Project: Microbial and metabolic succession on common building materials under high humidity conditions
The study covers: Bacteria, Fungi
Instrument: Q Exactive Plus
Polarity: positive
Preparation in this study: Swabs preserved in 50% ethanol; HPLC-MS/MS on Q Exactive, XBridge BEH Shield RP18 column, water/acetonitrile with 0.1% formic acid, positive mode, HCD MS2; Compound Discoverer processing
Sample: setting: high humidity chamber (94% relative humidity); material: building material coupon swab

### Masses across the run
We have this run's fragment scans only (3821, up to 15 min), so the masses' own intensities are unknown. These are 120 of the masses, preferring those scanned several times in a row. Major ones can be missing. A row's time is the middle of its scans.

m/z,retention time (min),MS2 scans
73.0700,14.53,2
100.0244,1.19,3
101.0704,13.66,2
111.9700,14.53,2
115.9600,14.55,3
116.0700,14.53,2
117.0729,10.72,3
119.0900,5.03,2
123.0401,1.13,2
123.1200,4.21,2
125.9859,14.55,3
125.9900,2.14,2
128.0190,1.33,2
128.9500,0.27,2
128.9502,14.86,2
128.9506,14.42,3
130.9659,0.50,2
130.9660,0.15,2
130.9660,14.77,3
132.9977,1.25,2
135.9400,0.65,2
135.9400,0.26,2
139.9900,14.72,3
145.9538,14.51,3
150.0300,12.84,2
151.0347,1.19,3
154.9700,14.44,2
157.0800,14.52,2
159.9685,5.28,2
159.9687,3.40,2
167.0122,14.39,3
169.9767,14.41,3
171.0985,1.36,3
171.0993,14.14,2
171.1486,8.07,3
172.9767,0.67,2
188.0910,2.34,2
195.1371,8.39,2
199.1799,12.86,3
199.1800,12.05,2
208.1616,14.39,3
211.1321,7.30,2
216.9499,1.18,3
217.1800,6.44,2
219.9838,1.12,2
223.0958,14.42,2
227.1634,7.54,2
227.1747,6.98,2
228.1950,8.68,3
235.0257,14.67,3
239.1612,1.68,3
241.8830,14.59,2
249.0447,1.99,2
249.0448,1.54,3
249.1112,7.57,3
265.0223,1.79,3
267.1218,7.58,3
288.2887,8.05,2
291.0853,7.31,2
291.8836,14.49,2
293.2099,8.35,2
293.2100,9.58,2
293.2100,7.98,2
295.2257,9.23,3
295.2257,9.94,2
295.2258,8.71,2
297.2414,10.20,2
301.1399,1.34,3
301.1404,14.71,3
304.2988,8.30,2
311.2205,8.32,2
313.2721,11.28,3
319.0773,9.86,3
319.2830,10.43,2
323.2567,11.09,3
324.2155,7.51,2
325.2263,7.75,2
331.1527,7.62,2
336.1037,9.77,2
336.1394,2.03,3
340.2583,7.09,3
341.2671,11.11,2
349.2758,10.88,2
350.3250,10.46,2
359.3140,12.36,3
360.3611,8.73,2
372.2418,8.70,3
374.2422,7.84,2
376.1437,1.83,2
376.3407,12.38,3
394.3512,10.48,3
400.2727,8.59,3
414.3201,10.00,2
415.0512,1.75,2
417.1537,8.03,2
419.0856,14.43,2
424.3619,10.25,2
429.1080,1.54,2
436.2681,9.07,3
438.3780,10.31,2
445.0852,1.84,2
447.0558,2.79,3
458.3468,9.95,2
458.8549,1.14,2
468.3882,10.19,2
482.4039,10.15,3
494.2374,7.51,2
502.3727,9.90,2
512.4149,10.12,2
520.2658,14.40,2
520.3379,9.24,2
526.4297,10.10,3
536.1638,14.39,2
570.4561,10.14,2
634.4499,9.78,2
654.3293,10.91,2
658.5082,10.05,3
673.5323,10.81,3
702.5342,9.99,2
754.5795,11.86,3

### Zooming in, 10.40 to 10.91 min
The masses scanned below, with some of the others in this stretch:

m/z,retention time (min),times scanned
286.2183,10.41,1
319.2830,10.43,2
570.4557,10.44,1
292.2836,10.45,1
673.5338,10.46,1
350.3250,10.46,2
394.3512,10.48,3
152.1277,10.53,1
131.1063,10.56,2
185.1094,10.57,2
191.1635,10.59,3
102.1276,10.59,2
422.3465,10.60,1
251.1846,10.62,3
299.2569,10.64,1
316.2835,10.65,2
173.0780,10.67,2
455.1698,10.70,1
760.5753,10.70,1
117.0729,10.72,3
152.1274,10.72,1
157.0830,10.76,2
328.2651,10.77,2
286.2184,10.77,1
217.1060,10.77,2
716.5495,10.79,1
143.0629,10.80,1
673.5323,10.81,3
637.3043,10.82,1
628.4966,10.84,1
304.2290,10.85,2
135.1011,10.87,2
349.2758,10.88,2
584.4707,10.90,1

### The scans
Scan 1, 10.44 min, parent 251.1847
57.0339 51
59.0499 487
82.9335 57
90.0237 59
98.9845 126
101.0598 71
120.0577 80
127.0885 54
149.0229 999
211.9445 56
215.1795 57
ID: Low-mass fragments fit 59.0499 C3H7O+. No confident formula. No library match.

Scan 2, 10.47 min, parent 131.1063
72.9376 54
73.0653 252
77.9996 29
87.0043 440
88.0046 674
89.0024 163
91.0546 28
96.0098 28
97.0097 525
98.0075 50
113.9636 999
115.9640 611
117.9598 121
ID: Likely formula C7H14O2 ([M+H]+, ion C7H15O2+). Some main peaks are unassigned, so the spectrum may be mixed.

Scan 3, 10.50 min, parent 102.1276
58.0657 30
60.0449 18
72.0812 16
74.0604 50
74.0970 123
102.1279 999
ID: [M+H]+ of C6H15N, probably Triethylamine, CCN(CC)CC. Estimated probability 0.81.
Structure candidates for C6H15N [M+H]+, most likely first: 0.81 Triethylamine, CCN(CC)CC; 0.19 other
Assigned peaks: 58.0657: C3H8N+ (C3H8 lost); 72.0812: C4H10N+ (C2H6 lost); 74.0970: C4H12N+ (C2H4 lost); 102.1279: C6H16N+ precursor

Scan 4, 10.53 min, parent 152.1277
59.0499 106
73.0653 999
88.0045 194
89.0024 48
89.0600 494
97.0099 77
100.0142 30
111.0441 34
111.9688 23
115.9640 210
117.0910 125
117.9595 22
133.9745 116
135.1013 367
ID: Tentatively 2-(2-Ethoxyethoxy)ethanol, CCOCCOCCO (C6H14O3, [M+NH4]+). Estimated probability 0.65. Likely class: Organooxygen compounds.
Structure candidates for C6H14O3 [M+NH4]+, most likely first: 0.65 2-(2-Ethoxyethoxy)ethanol, CCOCCOCCO; 0.35 other
Assigned peaks: 59.0499: C3H7O+; 73.0653: C4H9O+; 89.0600: C4H9O2+; 117.0910: C6H13O2+ (H2O + NH3 lost); 135.1013: C6H15O3+ (NH3 lost)

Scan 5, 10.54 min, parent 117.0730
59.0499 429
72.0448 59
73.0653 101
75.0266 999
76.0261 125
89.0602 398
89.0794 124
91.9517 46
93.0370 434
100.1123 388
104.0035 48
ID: Mass differences fit CO to 89.0794, C3H6 to 75.0266. No confident formula. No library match.

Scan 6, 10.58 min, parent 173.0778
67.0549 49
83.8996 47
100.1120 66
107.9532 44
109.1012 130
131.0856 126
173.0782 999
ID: The ion is C6H14NaO4+. This ion alone may not settle the call.

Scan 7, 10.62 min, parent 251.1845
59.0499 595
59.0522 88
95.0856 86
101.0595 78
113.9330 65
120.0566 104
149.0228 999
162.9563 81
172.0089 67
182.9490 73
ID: Tentative composition C12H27O5+. The call may need more than this one scan. Some main peaks are unassigned, so the spectrum may be mixed.

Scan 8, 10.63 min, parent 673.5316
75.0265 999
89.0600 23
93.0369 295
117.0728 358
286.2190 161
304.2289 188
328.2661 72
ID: Formula candidates: C41H73N2O3S+, score 0.13. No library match.

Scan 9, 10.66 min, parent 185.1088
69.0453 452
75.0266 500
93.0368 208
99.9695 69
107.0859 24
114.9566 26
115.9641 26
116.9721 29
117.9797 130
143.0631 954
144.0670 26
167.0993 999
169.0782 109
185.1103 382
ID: Mass differences fit H2O to 167.0993, C3H6 to 143.0631. No confident formula. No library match.

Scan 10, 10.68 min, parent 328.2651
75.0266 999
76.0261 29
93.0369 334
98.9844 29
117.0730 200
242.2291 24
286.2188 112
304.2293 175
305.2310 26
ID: Mass differences fit C3H6 to 286.2188. Formula candidates: C19H38NOS+, score 0.36. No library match.

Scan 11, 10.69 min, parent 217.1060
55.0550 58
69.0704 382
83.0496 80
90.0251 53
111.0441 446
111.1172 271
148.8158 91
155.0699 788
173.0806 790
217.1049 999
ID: Formula candidates: C10H17O5+, score 0.90. Top candidate: [M+H]+ of C10H16O5. Assuming C10H17O5+: peaks explained: 173.0806 C8H13O4+, 155.0699 C8H11O3+, 111.1172 C8H15+, 111.0441 C6H7O2+, 83.0496 C5H7O+, 69.0704 C5H9+, 55.0550 C4H7+. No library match.

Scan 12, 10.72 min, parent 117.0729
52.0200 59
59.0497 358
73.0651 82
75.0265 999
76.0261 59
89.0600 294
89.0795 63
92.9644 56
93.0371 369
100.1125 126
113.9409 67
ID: Mass differences fit C3H6 to 75.0265. No confident formula. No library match.

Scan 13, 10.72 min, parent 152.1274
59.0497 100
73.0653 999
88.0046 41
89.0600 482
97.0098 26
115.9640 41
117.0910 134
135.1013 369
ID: [M+NH4]+ of C6H14O3, probably 2-(2-Ethoxyethoxy)ethanol, CCOCCOCCO. Estimated probability 0.81. Likely class: Organooxygen compounds.
Structure candidates for C6H14O3 [M+NH4]+, most likely first: 0.81 2-(2-Ethoxyethoxy)ethanol, CCOCCOCCO; 0.19 other
Assigned peaks: 59.0497: C3H7O+; 73.0653: C4H9O+; 89.0600: C4H9O2+; 117.0910: C6H13O2+ (H2O + NH3 lost); 135.1013: C6H15O3+ (NH3 lost)

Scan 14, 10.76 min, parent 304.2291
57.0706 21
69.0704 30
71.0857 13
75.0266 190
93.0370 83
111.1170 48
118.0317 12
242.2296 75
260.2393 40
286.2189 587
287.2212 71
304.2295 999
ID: Mass differences fit H2O to 286.2189. Formula candidates: C16H34NO2S+, score 0.58. Top candidate: [M+H]+ of C16H33NO2S. Assuming C16H34NO2S+: assigned product ions: 286.2189 C16H32NOS+, 260.2393 C15H34NS+, 111.1170 C8H15+, 93.0370 C3H9OS+, 75.0266 C3H7S+, 69.0704 C5H9+. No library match.

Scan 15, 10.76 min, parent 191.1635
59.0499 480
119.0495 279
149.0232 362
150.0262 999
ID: Tentative composition C10H23O3+. Some main peaks are unassigned, so the spectrum may be mixed.

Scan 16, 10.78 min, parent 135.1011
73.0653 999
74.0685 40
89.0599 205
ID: [M+H]+ of C6H14O3, probably 2-(2-Ethoxyethoxy)ethanol, CCOCCOCCO. Estimated probability 0.80. Likely class: Organooxygen compounds.
Structure candidates for C6H14O3 [M+H]+, most likely first: 0.80 2-(2-Ethoxyethoxy)ethanol, CCOCCOCCO; 0.20 other
Assigned peaks: 73.0653: C4H9O+ (C2H6O2 lost); 89.0599: C4H9O2+ (C2H6O lost)

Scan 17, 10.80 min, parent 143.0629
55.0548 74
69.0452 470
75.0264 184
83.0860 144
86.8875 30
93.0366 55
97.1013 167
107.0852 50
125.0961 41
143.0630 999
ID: Likely formula C6H10N2S ([M+H]+, ion C6H11N2S+). This scan alone may not settle the call. Estimated probability 0.78.
Structure candidates for C6H10N2S [M+H]+, most likely first: 0.30 3-imidazol-1-ylpropane-1-thiol, SCCCn1ccnc1; 0.70 other
Assigned peaks: 55.0548: C4H7+ (C2H4N2S lost); 69.0452: C3H5N2+ (C3H6S lost); 75.0264: C3H7S+ (C3H4N2 lost); 83.0860: C6H11+ (N2S lost); 143.0630: C6H11N2S+ precursor

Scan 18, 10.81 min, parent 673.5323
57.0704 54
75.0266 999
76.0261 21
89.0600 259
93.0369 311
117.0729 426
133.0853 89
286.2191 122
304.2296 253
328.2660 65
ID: Low-mass fragments fit 89.0600 C4H9O2+, 57.0704 C4H9+. No confident formula. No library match.

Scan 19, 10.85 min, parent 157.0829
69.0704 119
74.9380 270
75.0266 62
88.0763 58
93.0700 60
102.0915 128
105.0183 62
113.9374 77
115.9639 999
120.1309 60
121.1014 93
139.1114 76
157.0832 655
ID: The ion is C6H14NaO3+. This ion alone may not settle the call. Some main peaks are unassigned, so the spectrum may be mixed.

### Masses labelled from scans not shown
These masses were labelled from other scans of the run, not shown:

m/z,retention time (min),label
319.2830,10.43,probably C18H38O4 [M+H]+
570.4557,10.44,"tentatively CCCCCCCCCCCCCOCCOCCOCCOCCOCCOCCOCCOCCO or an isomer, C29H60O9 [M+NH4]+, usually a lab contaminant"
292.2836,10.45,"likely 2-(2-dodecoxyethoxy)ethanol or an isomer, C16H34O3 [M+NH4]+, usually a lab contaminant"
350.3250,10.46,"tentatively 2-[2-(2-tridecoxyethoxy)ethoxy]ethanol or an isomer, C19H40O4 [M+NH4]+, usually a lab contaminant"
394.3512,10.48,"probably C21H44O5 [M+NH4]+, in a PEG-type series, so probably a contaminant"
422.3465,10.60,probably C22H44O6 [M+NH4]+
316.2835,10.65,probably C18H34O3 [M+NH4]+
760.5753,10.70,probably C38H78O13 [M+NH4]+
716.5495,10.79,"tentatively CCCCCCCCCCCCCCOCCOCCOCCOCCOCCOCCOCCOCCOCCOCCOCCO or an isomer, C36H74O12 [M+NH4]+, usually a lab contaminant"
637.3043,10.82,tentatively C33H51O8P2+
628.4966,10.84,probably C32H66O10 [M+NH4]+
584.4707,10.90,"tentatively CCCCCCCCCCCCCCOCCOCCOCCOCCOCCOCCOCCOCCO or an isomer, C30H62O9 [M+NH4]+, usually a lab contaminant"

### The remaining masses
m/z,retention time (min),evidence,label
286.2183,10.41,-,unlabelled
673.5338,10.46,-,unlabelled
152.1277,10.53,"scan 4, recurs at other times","tentatively 2-(2-Ethoxyethoxy)ethanol, C6H14O3 [M+NH4]+, usually a lab contaminant (perhaps background, or a peak's tail)"
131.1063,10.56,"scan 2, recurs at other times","probably C7H14O2 [M+H]+ (the spectrum may be mixed) (perhaps background, or a peak's tail)"
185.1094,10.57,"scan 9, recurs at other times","unlabelled (perhaps background, or a peak's tail)"
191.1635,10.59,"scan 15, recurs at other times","tentatively C10H23O3+ (the spectrum may be mixed) (perhaps background, or a peak's tail)"
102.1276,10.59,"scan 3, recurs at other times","likely Triethylamine, C6H15N [M+H]+, usually a lab contaminant (perhaps background, or a peak's tail)"
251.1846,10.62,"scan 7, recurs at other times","tentatively C12H27O5+ (the spectrum may be mixed) (perhaps background, or a peak's tail)"
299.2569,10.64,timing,probably [M+H]+ of the molecule that gives 316.2835 (C18H34O3)
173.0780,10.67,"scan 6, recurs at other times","probably C6H14NaO4+ (perhaps background, or a peak's tail)"
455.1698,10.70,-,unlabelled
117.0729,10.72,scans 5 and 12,unlabelled
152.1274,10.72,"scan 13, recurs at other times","likely 2-(2-Ethoxyethoxy)ethanol, C6H14O3 [M+NH4]+, usually a lab contaminant (perhaps background, or a peak's tail)"
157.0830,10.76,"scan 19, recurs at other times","probably C6H14NaO3+ (the spectrum may be mixed) (perhaps background, or a peak's tail)"
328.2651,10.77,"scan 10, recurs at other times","unlabelled (perhaps background, or a peak's tail)"
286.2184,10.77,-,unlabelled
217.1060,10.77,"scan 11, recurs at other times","unlabelled (perhaps background, or a peak's tail)"
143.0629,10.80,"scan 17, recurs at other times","probably C6H10N2S [M+H]+ (perhaps background, or a peak's tail)"
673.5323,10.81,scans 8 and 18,unlabelled
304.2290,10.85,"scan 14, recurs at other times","unlabelled (perhaps background, or a peak's tail)"
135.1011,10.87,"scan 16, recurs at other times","likely 2-(2-Ethoxyethoxy)ethanol, C6H14O3 [M+H]+, usually a lab contaminant (perhaps background, or a peak's tail)"
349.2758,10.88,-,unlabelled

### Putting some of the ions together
- At 10.65 min, 2 masses probably come from one molecule, C18H34O3: 316.2835 [M+NH4]+ and 299.2569 [M+H]+.